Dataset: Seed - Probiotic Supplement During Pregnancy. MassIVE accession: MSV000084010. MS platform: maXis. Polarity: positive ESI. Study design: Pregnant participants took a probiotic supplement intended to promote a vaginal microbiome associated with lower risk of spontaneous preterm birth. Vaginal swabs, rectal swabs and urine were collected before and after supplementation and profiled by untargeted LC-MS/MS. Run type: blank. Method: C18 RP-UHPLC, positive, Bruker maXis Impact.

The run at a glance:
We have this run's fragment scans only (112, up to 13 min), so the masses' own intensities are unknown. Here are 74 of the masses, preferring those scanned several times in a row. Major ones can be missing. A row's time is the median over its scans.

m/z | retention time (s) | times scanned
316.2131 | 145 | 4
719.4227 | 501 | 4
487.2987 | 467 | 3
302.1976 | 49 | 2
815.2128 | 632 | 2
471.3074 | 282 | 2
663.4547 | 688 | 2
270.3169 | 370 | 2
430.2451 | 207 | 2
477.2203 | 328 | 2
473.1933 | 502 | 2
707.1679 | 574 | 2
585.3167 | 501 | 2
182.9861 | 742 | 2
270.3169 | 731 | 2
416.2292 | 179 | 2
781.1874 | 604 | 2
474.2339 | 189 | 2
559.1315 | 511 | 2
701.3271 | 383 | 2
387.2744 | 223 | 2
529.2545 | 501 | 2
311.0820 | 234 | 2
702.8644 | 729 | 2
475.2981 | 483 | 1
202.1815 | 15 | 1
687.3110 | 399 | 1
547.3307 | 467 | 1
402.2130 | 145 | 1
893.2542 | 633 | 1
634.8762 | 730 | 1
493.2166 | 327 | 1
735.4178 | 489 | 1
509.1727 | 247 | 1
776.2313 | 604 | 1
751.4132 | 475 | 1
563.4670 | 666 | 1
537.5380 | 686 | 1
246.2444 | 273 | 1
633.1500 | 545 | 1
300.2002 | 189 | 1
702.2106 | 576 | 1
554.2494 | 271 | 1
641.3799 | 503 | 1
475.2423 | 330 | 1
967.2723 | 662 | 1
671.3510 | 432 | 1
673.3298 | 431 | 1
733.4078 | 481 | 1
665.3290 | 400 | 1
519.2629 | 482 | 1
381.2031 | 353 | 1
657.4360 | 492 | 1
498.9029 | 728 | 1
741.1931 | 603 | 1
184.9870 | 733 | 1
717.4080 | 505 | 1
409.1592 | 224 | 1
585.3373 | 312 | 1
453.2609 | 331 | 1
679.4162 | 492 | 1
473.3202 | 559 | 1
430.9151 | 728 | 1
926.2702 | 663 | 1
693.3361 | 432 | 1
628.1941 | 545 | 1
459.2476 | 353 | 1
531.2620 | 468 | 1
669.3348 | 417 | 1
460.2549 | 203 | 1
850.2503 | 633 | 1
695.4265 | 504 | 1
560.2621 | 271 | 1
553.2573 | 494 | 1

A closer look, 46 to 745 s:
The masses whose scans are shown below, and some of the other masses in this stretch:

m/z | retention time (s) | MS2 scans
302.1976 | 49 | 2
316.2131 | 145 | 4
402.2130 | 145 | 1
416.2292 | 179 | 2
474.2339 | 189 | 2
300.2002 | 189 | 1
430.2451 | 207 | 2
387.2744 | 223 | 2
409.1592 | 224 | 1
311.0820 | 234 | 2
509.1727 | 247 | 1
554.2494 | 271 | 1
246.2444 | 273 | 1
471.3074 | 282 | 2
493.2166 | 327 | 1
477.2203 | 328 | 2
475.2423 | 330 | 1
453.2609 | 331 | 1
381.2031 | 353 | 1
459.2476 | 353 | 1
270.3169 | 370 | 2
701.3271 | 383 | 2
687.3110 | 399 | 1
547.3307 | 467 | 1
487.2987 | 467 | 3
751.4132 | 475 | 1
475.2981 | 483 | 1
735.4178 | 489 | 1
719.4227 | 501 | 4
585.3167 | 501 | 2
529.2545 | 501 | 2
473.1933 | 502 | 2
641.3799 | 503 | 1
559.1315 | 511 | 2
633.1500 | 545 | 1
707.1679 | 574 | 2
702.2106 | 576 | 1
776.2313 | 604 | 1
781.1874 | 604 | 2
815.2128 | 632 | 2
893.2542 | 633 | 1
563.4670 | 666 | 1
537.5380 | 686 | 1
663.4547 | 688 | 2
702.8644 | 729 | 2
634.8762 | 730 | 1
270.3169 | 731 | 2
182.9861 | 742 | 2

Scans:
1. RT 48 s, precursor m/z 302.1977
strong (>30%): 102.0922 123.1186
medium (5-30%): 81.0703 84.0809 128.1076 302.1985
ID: [M+H]+ of C15H27NO5; best candidate, uncertain: CC1(C)CC(OC(=O)CCC(=O)O)CC(C)(C)N1CCO.
Ranked candidates for C15H27NO5 [M+H]+:
CC1(C)CC(OC(=O)CCC(=O)O)CC(C)(C)N1CCO, p=0.65
CC1(C)CC(O)CC(C)(C)N1CCOC(=O)CCC(=O)O, p=0.05
CCON1C(C)(C)CC(OC(=O)CCC(=O)O)CC1(C)C, p=0.04
CC(O)N1C(C)(C)CC(OC(=O)CCC(=O)O)CC1(C)C, p=0.03
other, p=0.23
Fragment ions:
m/z 302.1985 C15H28NO5+ precursor
m/z 128.1076 C7H14NO+
m/z 123.1186 C9H15+
m/z 102.0922 C5H12NO+
m/z 84.0809 C5H10N+
m/z 81.0703 C6H9+

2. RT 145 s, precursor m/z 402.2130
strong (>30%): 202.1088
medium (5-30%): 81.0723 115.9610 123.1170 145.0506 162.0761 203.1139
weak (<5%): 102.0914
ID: Formula candidates: C19H32NO8+, score 0.56. Top candidate: [M+NH4]+ of C19H28O8. Under C19H32NO8+: assigned product ions: 202.1088 C9H16NO4+, 162.0761 C6H12NO4+, 145.0506 C6H9O4+, 123.1170 C9H15+. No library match.

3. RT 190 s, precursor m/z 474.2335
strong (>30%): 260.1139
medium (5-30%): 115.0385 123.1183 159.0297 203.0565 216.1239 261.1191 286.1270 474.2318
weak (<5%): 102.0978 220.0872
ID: Best ion formula, uncertain: C22H36NO10+.
Fragment ions:
m/z 474.2318 C22H36NO10+ precursor
m/z 286.1270 C13H20NO6+
m/z 260.1139 C11H18NO6+
m/z 216.1239 C10H18NO4+
m/z 203.0565 C8H11O6+
m/z 159.0297 C6H7O5+
m/z 123.1183 C9H15+
m/z 115.0385 C5H7O3+

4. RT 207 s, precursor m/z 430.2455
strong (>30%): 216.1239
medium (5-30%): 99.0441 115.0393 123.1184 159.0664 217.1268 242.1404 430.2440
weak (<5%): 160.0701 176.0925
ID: Likely COC(=O)CCC(=O)OCCN1C(C)(C)CC(OC(=O)CCC(=O)OC)CC1(C)C (C21H35NO8, [M+H]+). Class: Carboxylic acids and derivatives.
Ranked candidates for C21H35NO8 [M+H]+:
COC(=O)CCC(=O)OCCN1C(C)(C)CC(OC(=O)CCC(=O)OC)CC1(C)C, p=0.78
other, p=0.22
Fragment ions:
m/z 430.2440 C21H36NO8+ precursor
m/z 242.1404 C12H20NO4+
m/z 216.1239 C10H18NO4+
m/z 176.0925 C7H14NO4+
m/z 159.0664 C7H11O4+ (*CCOC(=O)CCC(=O)OC)
m/z 123.1184 C9H15+
m/z 115.0393 C5H7O3+ (*C(=O)CCC(=O)OC)
m/z 99.0441 C5H7O2+

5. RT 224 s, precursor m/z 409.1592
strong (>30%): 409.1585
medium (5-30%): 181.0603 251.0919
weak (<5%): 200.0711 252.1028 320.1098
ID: Formula candidates: C23H25N2O3S+, score 0.15. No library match.

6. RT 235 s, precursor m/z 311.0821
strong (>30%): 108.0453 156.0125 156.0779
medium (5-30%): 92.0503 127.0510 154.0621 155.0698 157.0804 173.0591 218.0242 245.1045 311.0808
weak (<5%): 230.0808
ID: Likely Sulfadimethoxine, COc1cc(NS(=O)(=O)c2ccc(N)cc2)nc(OC)n1 (C12H14N4O4S, [M+H]+).
Ranked candidates for C12H14N4O4S [M+H]+:
Sulfadimethoxine, COc1cc(NS(=O)(=O)c2ccc(N)cc2)nc(OC)n1, p=0.79
sulphamoprine, COc1cc(OC)nc(NS(=O)(=O)c2ccc(N)cc2)n1, p=0.09
Sulfadoxine, COc1ncnc(NS(=O)(=O)c2ccc(N)cc2)c1OC, p=0.05
other, p=0.07
Fragment ions:
m/z 311.0808 C12H15N4O4S+ precursor
m/z 245.1045 C12H13N4O2+ loss of H2O2S
m/z 218.0242 C6H8N3O4S+ (*S(=O)(=O)Nc1cc(OC)nc(OC)n1)
m/z 156.0779 C6H10N3O2+ (*Nc1cc(OC)nc(OC)n1)
m/z 156.0125 C6H6NO2S+ (*S(=O)(=O)c1ccc(N)cc1)
m/z 155.0698 C8H11O3+
m/z 154.0621 C6H8N3O2+ (*Nc1cc(OC)nc(OC)n1)
m/z 127.0510 C5H7N2O2+
m/z 108.0453 C6H6NO+
m/z 92.0503 C6H6N+ (*c1ccc(N)cc1)

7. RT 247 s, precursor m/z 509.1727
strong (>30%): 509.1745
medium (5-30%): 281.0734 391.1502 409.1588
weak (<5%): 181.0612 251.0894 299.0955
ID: Formula candidates: C28H30O7P+, score 0.28. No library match.

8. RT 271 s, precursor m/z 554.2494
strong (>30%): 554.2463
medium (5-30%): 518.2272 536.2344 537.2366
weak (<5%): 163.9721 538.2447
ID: Mass differences fit H2O to 536.2344, 2 H2O to 518.2272. No confident formula. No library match.

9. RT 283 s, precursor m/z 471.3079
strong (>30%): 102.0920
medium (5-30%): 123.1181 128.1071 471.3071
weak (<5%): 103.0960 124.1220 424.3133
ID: Ion C24H43N2O7+, likely [M+H]+ of C24H42N2O7; structure open.
Fragment ions:
m/z 471.3071 C24H43N2O7+ precursor
m/z 128.1071 C7H14NO+
m/z 123.1181 C9H15+
m/z 102.0920 C5H12NO+

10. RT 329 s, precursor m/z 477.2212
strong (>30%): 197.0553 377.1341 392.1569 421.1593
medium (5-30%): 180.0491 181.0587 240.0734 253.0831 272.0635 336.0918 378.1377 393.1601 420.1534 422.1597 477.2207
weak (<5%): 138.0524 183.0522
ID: Mass differences fit C4H8 to 421.1593. Formula candidates: C22H34N2NaO8+, score 0.16. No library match.

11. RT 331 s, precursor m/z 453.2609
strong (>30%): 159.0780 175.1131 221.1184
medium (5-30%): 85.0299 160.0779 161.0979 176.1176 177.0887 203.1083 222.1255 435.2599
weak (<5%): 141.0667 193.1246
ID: Fragments with one fitting formula: 85.0299 C4H5O2+. Formula candidates: C23H37N2O7+, score 0.24. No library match.

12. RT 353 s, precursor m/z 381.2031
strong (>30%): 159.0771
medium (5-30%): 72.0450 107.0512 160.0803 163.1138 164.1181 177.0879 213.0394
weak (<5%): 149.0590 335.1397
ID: Ion C19H29N2O6+, likely [M+H]+ of C19H28N2O6; structure open.
Fragment ions:
m/z 213.0394 C9H9O6+
m/z 177.0879 C6H13N2O4+
m/z 163.1138 C11H15O+
m/z 159.0771 C6H11N2O3+
m/z 149.0590 C9H9O2+
m/z 107.0512 C7H7O+
m/z 72.0450 C3H6NO+

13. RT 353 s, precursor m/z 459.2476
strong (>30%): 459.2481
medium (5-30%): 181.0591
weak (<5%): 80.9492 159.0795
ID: Best ion formula, uncertain: C21H41NaO7P+. This ion alone may not settle the call.

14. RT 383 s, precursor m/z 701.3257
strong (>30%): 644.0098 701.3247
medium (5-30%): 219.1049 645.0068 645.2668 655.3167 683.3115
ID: Mass differences fit H2O to 683.3115, CH2O2 to 655.3167, C4H8 to 645.2668. No confident formula. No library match.

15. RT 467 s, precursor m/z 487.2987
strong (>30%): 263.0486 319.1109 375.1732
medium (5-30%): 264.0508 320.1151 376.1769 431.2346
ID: [M+H]+ of C29H43O4P; best candidate, uncertain: CC(C)(C)c1cc2c(c(C(C)(C)C)c1)OP(=O)(O)Oc1c(cc(C(C)(C)C)cc1C(C)(C)C)C2. Class: Organic phosphoric acids and derivatives.
Ranked candidates for C29H43O4P [M+H]+:
CC(C)(C)c1cc2c(c(C(C)(C)C)c1)OP(=O)(O)Oc1c(cc(C(C)(C)C)cc1C(C)(C)C)C2, p=0.58
other, p=0.42
Fragment ions:
m/z 431.2346 C25H36O4P+ loss of C4H8
m/z 375.1732 C21H28O4P+
m/z 319.1109 C17H20O4P+

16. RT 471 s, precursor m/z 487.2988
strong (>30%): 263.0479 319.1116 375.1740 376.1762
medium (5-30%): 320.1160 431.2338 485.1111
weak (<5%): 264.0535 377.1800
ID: [M+H]+ of C29H43O4P; best candidate, uncertain: CC(C)(C)c1cc2c(c(C(C)(C)C)c1)OP(=O)(O)Oc1c(cc(C(C)(C)C)cc1C(C)(C)C)C2. Class: Organic phosphoric acids and derivatives.
Ranked candidates for C29H43O4P [M+H]+:
CC(C)(C)c1cc2c(c(C(C)(C)C)c1)OP(=O)(O)Oc1c(cc(C(C)(C)C)cc1C(C)(C)C)C2, p=0.58
other, p=0.42
Fragment ions:
m/z 431.2338 C25H36O4P+ loss of C4H8
m/z 375.1740 C21H28O4P+
m/z 319.1116 C17H20O4P+

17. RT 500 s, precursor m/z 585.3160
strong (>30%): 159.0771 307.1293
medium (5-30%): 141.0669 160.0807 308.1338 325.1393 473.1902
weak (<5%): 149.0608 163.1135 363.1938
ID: Likely CC(C)(C)c1cc(CCC(=O)OCCNC(=O)C(=O)NCCOC(=O)CCc2ccc(O)c(C(C)(C)C)c2)ccc1O (C32H44N2O8, [M+H]+).
Ranked candidates for C32H44N2O8 [M+H]+:
CC(C)(C)c1cc(CCC(=O)OCCNC(=O)C(=O)NCCOC(=O)CCc2ccc(O)c(C(C)(C)C)c2)ccc1O, p=0.71
other, p=0.29
Fragment ions:
m/z 473.1902 C24H29N2O8+
m/z 325.1393 C15H21N2O6+
m/z 307.1293 C15H19N2O5+
m/z 163.1135 C11H15O+ (*Cc1ccc(O)c(C(C)(C)C)c1)
m/z 159.0771 C6H11N2O3+
m/z 149.0608 C9H9O2+
m/z 141.0669 C6H9N2O2+

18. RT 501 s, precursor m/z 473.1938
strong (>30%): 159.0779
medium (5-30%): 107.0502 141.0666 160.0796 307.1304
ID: Ion C24H29N2O8+, likely [M+H]+ of C24H28N2O8; structure open.
Ranked candidates for C24H28N2O8 [M+H]+:
O=C(CCc1ccc(O)cc1)OCCNC(=O)C(=O)NCCOC(=O)CCc1ccc(O)cc1 (in silico), p=0.20
other, p=0.80
Fragment ions:
m/z 159.0779 C6H11N2O3+
m/z 141.0666 C6H9N2O2+
m/z 107.0502 C7H7O+

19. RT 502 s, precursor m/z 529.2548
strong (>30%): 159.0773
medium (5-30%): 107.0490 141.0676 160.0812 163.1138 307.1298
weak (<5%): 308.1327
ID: Ion C28H37N2O8+, likely [M+H]+ of C28H36N2O8; structure open.
Ranked candidates for C28H36N2O8 [M+H]+:
CC(C)(C)c1cc(CCC(=O)OCCNC(=O)C(=O)NCCOC(=O)CCc2ccc(O)cc2)ccc1O (in silico), p=0.19
other, p=0.81
Fragment ions:
m/z 163.1138 C11H15O+
m/z 159.0773 C6H11N2O3+
m/z 141.0676 C6H9N2O2+
m/z 107.0490 C7H7O+

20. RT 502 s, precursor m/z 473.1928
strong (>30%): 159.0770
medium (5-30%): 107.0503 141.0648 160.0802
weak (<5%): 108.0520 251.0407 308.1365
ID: Ion C24H29N2O8+, likely [M+H]+ of C24H28N2O8; structure open.
Ranked candidates for C24H28N2O8 [M+H]+:
O=C(CCc1ccc(O)cc1)OCCNC(=O)C(=O)NCCOC(=O)CCc1ccc(O)cc1 (in silico), p=0.20
other, p=0.80
Fragment ions:
m/z 308.1365 C12H22NO8+
m/z 159.0770 C6H11N2O3+
m/z 141.0648 C6H9N2O2+
m/z 107.0503 C7H7O+

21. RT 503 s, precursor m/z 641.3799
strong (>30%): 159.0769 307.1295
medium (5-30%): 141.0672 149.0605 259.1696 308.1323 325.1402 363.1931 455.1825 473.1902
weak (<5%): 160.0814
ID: Ion C36H53N2O8+, likely [M+H]+ of C36H52N2O8; structure open.
Fragment ions:
m/z 473.1902 C24H29N2O8+
m/z 455.1825 C24H27N2O7+
m/z 307.1295 C15H19N2O5+
m/z 259.1696 C17H23O2+
m/z 159.0769 C6H11N2O3+
m/z 149.0605 C9H9O2+
m/z 141.0672 C6H9N2O2+

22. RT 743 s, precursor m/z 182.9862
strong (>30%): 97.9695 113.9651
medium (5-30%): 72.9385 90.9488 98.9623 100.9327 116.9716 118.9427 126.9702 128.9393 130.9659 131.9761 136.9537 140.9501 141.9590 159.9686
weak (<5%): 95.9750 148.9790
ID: Reads as inorganic or metal-containing ion.

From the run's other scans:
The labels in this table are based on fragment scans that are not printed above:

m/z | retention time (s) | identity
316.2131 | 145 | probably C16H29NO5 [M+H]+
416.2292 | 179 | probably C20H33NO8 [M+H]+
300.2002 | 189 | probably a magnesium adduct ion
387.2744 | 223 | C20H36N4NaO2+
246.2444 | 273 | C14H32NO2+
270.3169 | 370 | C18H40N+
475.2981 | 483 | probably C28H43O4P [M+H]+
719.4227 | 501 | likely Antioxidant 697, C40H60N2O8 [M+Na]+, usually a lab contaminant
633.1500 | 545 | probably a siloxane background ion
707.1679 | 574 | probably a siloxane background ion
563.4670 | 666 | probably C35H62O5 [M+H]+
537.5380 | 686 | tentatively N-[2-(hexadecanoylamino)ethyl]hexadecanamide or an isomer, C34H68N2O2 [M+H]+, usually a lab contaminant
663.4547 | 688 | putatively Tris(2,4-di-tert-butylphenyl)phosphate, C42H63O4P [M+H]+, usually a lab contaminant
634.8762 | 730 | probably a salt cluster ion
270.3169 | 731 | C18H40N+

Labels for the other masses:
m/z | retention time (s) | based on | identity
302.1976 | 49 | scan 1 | tentatively CC1(C)CC(OC(=O)CCC(=O)O)CC(C)(C)N1CCO, C15H27NO5 [M+H]+, usually a lab contaminant
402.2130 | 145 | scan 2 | unknown
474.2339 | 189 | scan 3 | tentatively C22H36NO10+
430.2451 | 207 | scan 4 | likely COC(=O)CCC(=O)OCCN1C(C)(C)CC(OC(=O)CCC(=O)OC)CC1(C)C, C21H35NO8 [M+H]+, usually a lab contaminant
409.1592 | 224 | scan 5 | unknown
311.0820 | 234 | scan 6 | likely Sulfadimethoxine, C12H14N4O4S [M+H]+, often an added standard
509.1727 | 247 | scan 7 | unknown
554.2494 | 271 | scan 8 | unknown
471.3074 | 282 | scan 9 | probably C24H42N2O7 [M+H]+
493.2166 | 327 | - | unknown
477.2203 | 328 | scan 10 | unknown
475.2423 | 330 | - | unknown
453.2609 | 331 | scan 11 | unknown
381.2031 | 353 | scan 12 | probably C19H28N2O6 [M+H]+
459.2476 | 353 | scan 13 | tentatively C21H41NaO7P+
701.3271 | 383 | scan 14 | unknown
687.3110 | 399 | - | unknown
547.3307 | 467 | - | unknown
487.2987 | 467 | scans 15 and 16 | tentatively CC(C)(C)c1cc2c(c(C(C)(C)C)c1)OP(=O)(O)Oc1c(cc(C(C)(C)C)cc1C(C)(C)C)C2, C29H43O4P [M+H]+, usually a lab contaminant
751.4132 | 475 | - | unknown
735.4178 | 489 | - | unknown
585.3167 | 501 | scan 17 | likely CC(C)(C)c1cc(CCC(=O)OCCNC(=O)C(=O)NCCOC(=O)CCc2ccc(O)c(C(C)(C)C)c2)ccc1O, C32H44N2O8 [M+H]+, usually a lab contaminant
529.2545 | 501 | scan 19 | probably C28H36N2O8 [M+H]+
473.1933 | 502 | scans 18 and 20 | probably C24H28N2O8 [M+H]+
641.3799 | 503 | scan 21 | probably C36H52N2O8 [M+H]+
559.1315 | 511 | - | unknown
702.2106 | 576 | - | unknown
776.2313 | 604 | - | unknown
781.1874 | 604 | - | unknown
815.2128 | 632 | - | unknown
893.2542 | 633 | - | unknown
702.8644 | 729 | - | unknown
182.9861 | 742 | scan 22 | probably an inorganic or metal-containing ion